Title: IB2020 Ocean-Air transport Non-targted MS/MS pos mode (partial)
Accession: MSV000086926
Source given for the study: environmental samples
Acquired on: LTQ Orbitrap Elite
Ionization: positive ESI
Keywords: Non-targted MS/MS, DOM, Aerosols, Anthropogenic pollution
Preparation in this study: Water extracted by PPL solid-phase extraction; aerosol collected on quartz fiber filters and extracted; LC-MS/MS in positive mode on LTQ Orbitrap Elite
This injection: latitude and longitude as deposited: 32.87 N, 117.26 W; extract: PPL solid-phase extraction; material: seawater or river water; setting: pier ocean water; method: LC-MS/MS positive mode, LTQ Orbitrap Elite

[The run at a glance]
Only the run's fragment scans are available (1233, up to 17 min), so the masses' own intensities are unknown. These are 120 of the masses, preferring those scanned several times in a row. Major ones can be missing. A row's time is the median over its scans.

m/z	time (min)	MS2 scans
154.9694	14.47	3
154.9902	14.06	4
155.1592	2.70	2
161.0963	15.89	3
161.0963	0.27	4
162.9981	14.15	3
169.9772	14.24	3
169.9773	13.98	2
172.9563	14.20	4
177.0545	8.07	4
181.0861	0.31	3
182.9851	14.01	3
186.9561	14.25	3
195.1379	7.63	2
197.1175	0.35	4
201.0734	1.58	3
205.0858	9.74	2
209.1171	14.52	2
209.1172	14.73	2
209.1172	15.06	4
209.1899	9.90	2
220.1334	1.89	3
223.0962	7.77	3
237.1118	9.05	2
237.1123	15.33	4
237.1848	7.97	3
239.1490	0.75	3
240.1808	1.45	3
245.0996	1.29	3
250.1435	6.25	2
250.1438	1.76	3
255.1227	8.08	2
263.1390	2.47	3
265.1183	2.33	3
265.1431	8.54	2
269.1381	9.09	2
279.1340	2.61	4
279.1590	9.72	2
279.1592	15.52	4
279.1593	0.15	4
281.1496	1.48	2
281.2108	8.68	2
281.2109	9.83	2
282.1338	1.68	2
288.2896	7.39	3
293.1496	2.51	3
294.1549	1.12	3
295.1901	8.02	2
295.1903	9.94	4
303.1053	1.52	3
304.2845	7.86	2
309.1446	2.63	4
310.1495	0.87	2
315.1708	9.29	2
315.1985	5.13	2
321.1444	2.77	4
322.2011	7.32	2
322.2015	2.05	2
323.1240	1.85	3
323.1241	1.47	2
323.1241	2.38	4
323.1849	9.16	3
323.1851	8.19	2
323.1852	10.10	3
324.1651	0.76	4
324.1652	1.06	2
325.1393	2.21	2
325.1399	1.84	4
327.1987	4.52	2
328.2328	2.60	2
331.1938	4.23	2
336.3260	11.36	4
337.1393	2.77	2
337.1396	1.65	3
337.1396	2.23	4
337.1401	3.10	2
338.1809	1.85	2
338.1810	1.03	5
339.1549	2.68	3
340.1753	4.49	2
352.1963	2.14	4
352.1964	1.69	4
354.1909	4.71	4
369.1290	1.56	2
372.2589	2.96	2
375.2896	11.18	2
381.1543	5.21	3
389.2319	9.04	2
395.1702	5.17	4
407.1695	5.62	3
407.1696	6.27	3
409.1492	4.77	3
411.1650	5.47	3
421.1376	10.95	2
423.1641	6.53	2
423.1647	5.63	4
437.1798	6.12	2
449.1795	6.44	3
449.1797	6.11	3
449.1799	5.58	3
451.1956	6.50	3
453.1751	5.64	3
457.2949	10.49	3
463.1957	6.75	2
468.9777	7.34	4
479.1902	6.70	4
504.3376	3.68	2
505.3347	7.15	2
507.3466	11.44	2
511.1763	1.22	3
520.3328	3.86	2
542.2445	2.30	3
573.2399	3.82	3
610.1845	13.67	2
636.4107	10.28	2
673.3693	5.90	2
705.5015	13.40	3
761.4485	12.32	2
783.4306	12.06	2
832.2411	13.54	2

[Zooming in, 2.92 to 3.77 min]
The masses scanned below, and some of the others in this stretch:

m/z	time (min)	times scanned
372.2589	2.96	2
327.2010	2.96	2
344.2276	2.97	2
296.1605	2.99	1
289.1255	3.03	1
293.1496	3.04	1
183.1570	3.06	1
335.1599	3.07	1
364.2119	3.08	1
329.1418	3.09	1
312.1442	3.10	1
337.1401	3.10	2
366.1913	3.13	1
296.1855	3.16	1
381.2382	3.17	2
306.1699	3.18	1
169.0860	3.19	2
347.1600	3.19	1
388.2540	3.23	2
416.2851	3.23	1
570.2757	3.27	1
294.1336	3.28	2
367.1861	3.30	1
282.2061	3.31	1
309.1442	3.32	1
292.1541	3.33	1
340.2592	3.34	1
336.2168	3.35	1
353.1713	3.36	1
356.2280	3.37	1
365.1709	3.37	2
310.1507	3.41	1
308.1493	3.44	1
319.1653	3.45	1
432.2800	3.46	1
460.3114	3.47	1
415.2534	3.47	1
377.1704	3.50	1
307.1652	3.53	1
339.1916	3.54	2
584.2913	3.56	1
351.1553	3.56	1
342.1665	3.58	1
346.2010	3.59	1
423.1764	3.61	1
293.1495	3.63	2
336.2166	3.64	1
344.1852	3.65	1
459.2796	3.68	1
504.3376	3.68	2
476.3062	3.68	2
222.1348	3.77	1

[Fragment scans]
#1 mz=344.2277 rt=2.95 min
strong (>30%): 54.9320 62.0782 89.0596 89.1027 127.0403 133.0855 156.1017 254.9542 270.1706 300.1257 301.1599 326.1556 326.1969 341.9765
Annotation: Ion formula probably C14H34NO8+.

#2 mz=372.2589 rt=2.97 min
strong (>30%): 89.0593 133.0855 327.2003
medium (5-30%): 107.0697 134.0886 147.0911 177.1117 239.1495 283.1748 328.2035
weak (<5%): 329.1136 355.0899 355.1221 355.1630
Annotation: C16H38NO8+; most likely C16H34O8 as [M+NH4]+. No structure assigned. Likely class: Organooxygen compounds.
Fragment ions: 327.2003 C14H31O8+ (C2H7N lost); 283.1748 C12H27O7+ (C4H11NO lost); 177.1117 C8H17O4+; 133.0855 C6H13O3+; 107.0697 C4H11O3+; 89.0593 C4H9O2+

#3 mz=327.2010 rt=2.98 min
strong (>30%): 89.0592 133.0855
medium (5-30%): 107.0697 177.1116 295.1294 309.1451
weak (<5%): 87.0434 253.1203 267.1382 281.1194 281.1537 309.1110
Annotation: Ranked ion formulas (unconfirmed): C14H31O8+, score 0.84. The first would be C14H30O8 as [M+H]+. If C14H31O8+: fragment formulas: 177.1116 C8H17O4+, 133.0855 C6H13O3+, 107.0697 C4H11O3+, 89.0592 C4H9O2+.

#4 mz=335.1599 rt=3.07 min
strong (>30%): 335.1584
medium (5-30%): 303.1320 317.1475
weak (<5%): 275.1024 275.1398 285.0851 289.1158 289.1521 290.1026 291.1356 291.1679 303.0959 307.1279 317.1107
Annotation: Ion formula C17H23N2O5+; adduct and structure open.

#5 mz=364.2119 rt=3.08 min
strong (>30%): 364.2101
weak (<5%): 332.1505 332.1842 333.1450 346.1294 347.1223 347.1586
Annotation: Ion formula probably C20H30NO5+.
Fragment ions: 364.2101 precursor; 332.1842 C19H26NO4+ (CH4O lost)

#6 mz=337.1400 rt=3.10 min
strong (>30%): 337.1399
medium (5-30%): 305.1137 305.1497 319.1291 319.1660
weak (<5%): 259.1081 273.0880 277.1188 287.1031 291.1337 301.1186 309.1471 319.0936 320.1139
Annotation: Ion formula probably C16H21N2O6+. This scan alone may not settle the call.

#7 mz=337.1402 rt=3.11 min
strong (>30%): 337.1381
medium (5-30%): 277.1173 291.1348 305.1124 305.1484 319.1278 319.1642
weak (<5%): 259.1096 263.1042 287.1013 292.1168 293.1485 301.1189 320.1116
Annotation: Ion formula probably C16H21N2O6+.
Fragment ions: 337.1381 precursor; 320.1116 C16H18NO6+ (NH3 lost); 319.1278 C16H19N2O5+ (H2O lost); 305.1124 C15H17N2O5+ (CH4O lost); 293.1485 C15H21N2O4+ (CO2 lost); 292.1168 C15H18NO5+ (CH3NO lost); 287.1013 C15H15N2O4+; 277.1173 C14H17N2O4+ (C2H4O2 lost)

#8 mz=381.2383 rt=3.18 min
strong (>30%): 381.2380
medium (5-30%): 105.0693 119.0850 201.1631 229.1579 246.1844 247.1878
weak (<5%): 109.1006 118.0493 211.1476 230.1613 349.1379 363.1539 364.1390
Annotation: Ion formula probably C20H33N2O5+. This ion alone may not settle the call.
Fragment ions: 381.2380 precursor; 246.1844 C16H24NO+; 229.1579 C16H21O+; 201.1631 C15H21+; 119.0850 C9H11+; 118.0493 C4H8NO3+; 109.1006 C8H13+; 105.0693 C8H9+

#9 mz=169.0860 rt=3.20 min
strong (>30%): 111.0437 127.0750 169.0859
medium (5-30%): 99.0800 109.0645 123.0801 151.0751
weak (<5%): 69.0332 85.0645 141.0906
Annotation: C9H13O3+; most likely C9H12O3 as [M+H]+. No structure assigned.
Fragment ions: 169.0859 precursor; 151.0751 C9H11O2+ (H2O lost); 141.0906 C8H13O2+ (CO lost); 127.0750 C7H11O2+ (C2H2O lost); 123.0801 C8H11O+ (CH2O2 lost); 111.0437 C6H7O2+ (C3H6O lost); 109.0645 C7H9O+ (C2H4O2 lost); 99.0800 C6H11O+ (C3H2O2 lost); 85.0645 C5H9O+ (C4H4O2 lost); 69.0332 C4H5O+
Possible structures for C9H12O3 [M+H]+ (probability): 2-methyl-2-(2-oxopropyl)cyclopentane-1,3-dione, CC(=O)CC1(C)C(=O)CCC1=O 0.04; 2-(3-oxobutyl)cyclopentane-1,3-dione, CC(=O)CCC1C(=O)CCC1=O 0.04; 2-acetyl-5-methylcyclohexane-1,3-dione, CC(=O)C1C(=O)CC(C)CC1=O 0.03; not listed 0.89

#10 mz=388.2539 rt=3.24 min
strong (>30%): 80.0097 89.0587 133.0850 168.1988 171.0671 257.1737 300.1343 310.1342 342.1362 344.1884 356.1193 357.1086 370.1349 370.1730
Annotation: [M+NH4]+ of C16H34O9, probably Octaethylene glycol, OCCOCCOCCOCCOCCOCCOCCOCCO.

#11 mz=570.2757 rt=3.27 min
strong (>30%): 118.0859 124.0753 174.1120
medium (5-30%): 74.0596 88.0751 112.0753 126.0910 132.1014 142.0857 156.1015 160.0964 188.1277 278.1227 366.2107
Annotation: Ion formula probably C24H44NO14+.
Fragment ions: 366.2107 C16H32NO8+; 278.1227 C11H20NO7+; 188.1277 C9H18NO3+; 174.1120 C8H16NO3+; 160.0964 C7H14NO3+; 156.1015 C8H14NO2+; 142.0857 C7H12NO2+; 132.1014 C6H14NO2+; 126.0910 C7H12NO+; 124.0753 C7H10NO+; 118.0859 C5H12NO2+; 112.0753 C6H10NO+; 88.0751 C4H10NO+; 74.0596 C3H8NO+

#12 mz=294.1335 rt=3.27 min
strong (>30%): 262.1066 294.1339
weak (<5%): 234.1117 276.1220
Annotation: C15H20NO5+; most likely C15H19NO5 as [M+H]+. No structure assigned.
Fragment ions: 294.1339 precursor; 262.1066 C14H16NO4+ (CH4O lost)

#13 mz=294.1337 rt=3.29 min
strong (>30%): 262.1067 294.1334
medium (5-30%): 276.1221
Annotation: C15H20NO5+; most likely C15H19NO5 as [M+H]+. No structure assigned.
Fragment ions: 294.1334 precursor; 276.1221 C15H18NO4+ (H2O lost); 262.1067 C14H16NO4+ (CH4O lost)

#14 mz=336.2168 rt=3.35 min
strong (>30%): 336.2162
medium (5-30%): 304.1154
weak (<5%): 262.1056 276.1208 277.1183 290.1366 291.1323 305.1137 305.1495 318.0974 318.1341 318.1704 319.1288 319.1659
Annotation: Ion formula probably C19H30NO4+. This ion alone may not settle the call.

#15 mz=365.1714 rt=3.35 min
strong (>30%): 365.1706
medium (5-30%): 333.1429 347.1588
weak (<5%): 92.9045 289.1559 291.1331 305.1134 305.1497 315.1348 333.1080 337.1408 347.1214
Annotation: C18H25N2O6+; most likely C18H24N2O6 as [M+H]+. No structure assigned.
Fragment ions: 365.1706 precursor; 347.1588 C18H23N2O5+ (H2O lost); 333.1429 C17H21N2O5+ (CH4O lost); 291.1331 C15H19N2O4+ (C3H6O2 lost)

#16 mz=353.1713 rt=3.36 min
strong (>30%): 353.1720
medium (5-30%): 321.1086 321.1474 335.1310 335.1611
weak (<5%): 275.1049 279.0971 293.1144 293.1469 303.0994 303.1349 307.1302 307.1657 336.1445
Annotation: Neutral losses: NH3 to 336.1445, CH2O2 to 307.1657.

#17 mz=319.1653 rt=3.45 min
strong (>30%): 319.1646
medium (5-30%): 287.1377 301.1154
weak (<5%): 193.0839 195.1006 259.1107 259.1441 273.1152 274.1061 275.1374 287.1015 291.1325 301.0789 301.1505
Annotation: Neutral losses: C2H4 to 291.1325, CH4O to 287.1377, C2H7N to 274.1061, C2H4O2 to 259.1441. Ranked ion formulas (unconfirmed): C17H23N2O4+, score 0.50. If C17H23N2O4+: fragments: 291.1325 C15H19N2O4+, 287.1377 C16H19N2O3+, 275.1374 C15H19N2O3+, 274.1061 C15H16NO4+, 259.1441 C15H19N2O2+, 195.1006 C11H15O3+.

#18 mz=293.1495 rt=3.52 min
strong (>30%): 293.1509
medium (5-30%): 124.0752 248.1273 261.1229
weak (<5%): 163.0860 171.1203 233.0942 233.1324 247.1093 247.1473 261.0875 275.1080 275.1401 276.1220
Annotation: Neutral losses: NH3 to 276.1220, CH4O to 261.1229, CH3NO to 248.1273. Ranked ion formulas (unconfirmed): C15H21N2O4+, score 0.96. The first would be C15H20N2O4 as [M+H]+. If C15H21N2O4+: fragments: 276.1220 C15H18NO4+, 261.1229 C14H17N2O3+, 248.1273 C14H18NO3+, 163.0860 C9H11N2O+, 124.0752 C7H10NO+.

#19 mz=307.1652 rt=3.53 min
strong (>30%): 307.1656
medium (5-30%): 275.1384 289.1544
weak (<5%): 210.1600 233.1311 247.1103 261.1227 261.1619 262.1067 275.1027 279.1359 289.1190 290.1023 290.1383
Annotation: Ion formula C16H23N2O4+; adduct and structure open. This ion alone may not settle the call.
Fragment ions: 307.1656 precursor; 289.1544 C16H21N2O3+ (H2O lost); 275.1384 C15H19N2O3+ (CH4O lost); 262.1067 C14H16NO4+ (C2H7N lost); 261.1227 C14H17N2O3+ (C2H6O lost)

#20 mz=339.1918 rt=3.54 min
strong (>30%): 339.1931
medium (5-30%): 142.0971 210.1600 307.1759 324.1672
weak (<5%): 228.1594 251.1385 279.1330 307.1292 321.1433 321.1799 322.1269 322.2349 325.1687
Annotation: Ranked ion formulas (unconfirmed): C17H27N2O5+, score 0.78. The first would be C17H26N2O5 as [M+H]+. If C17H27N2O5+: assigned ions: 321.1799 C17H25N2O4+, 279.1330 C14H19N2O4+, 251.1385 C13H19N2O3+, 228.1594 C12H22NO3+.

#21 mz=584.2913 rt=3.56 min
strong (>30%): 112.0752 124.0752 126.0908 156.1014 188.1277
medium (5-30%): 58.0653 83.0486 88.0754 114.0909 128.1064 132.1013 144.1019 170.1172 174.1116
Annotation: Ranked ion formulas (unconfirmed): C25H46NO14+, score 0.87. If C25H46NO14+: peaks explained: 188.1277 C9H18NO3+, 174.1116 C8H16NO3+, 170.1172 C9H16NO2+, 156.1014 C8H14NO2+, 83.0486 C5H7O+.

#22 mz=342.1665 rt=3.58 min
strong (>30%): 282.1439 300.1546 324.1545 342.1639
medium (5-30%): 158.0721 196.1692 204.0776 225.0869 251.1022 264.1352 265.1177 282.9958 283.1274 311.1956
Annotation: C15H24N3O6+; most likely C15H23N3O6 as [M+H]+. No structure assigned. Likely class: Carboxylic acids and derivatives.
Fragment ions: 342.1639 precursor; 324.1545 C15H22N3O5+ (H2O lost); 300.1546 C13H22N3O5+ (C2H2O lost); 283.1274 C13H19N2O5+ (C2H5NO lost); 282.1439 C13H20N3O4+ (C2H4O2 lost); 265.1177 C13H17N2O4+ (C2H7NO2 lost); 251.1022 C12H15N2O4+ (C3H9NO2 lost); 225.0869 C10H13N2O4+; 204.0776 C12H12O3+•; 196.1692 C12H22NO+; 158.0721 C11H10O+•

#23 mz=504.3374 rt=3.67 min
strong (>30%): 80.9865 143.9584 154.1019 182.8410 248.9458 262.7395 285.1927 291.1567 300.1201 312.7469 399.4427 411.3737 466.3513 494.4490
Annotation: Ion formula C22H50NO11+; adduct and structure open. This scan alone may not settle the call.

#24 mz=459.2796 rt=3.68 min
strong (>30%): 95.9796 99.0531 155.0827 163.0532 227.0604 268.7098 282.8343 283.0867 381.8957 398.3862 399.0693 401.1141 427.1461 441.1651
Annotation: Ion formula probably C20H43O11+. This scan alone may not settle the call.

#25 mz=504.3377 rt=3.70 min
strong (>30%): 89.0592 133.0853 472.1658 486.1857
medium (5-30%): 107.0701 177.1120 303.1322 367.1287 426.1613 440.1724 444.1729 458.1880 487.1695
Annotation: C22H50NO11+; most likely C22H46O11 as [M+NH4]+. No structure assigned. This scan alone may not settle the call.
Fragment ions: 177.1120 C8H17O4+; 133.0853 C6H13O3+; 107.0701 C4H11O3+; 89.0592 C4H9O2+
Possible structures for C22H46O11 [M+NH4]+ (probability): CCOCCOCCOCCOCCOCCOCCOCCOCCOCCOCCO 0.07; OCCOCCOCCOCCOCCCCOCCOCCOCCOCCOCCO 0.05; not listed 0.88

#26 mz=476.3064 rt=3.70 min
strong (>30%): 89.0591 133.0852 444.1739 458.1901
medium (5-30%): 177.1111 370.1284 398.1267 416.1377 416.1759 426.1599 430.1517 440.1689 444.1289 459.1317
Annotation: [M+NH4]+ of C20H42O11, probably decaethylene glycol, OCCOCCOCCOCCOCCOCCOCCOCCOCCOCCO.

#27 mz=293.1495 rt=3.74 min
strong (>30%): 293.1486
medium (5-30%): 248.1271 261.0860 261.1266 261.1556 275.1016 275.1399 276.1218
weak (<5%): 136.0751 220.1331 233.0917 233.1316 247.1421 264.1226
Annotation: Ion formula probably C15H21N2O4+.

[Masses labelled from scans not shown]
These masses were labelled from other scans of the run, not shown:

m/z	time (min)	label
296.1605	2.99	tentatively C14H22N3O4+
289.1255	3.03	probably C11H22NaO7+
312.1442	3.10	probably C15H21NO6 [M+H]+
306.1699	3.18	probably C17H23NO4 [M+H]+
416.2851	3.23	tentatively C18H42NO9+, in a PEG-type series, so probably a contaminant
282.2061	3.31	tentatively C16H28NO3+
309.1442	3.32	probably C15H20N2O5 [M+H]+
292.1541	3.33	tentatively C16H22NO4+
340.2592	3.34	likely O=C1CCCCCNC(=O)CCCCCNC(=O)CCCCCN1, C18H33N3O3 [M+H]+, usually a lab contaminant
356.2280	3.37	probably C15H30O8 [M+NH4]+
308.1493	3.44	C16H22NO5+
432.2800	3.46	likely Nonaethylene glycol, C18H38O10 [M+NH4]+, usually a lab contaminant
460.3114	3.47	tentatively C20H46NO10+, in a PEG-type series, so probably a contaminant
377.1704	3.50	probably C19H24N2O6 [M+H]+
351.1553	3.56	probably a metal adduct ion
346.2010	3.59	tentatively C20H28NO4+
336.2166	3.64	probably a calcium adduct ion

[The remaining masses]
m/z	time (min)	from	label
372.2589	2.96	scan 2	probably C16H34O8 [M+NH4]+, in a PEG-type series, so probably a contaminant
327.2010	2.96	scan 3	unassigned
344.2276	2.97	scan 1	tentatively C14H34NO8+
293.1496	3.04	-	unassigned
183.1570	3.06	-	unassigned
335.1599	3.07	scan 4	probably C17H23N2O5+
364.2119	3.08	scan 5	tentatively C20H30NO5+
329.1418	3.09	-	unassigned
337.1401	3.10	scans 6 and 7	tentatively C16H21N2O6+
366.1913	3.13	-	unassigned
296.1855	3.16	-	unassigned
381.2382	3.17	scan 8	tentatively C20H33N2O5+
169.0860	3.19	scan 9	probably C9H12O3 [M+H]+
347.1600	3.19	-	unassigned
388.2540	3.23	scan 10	likely Octaethylene glycol, C16H34O9 [M+NH4]+, usually a lab contaminant
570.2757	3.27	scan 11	tentatively C24H44NO14+
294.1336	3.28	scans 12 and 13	probably C15H19NO5 [M+H]+
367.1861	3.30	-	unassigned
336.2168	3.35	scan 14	tentatively C19H30NO4+
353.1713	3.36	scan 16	unassigned
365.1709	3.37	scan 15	probably C18H24N2O6 [M+H]+
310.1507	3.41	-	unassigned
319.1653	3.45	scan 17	unassigned
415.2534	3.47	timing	probably [M+H]+ of the molecule that gives 432.2800 (likely Nonaethylene glycol), usually a lab contaminant
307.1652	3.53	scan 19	probably C16H23N2O4+
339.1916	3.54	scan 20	unassigned
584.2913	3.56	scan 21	unassigned
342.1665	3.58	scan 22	probably C15H23N3O6 [M+H]+
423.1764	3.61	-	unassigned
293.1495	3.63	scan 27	tentatively C15H21N2O4+
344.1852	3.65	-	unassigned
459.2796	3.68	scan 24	tentatively C20H43O11+
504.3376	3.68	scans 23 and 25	probably C22H46O11 [M+NH4]+, in a PEG-type series, so probably a contaminant
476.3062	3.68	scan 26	likely decaethylene glycol, C20H42O11 [M+NH4]+, usually a lab contaminant
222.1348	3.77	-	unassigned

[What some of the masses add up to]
- At 3.46 min, 2 masses probably come from one molecule, likely Nonaethylene glycol (C18H38O10), usually a lab contaminant: 432.2800 [M+NH4]+ and 415.2534 [M+H]+.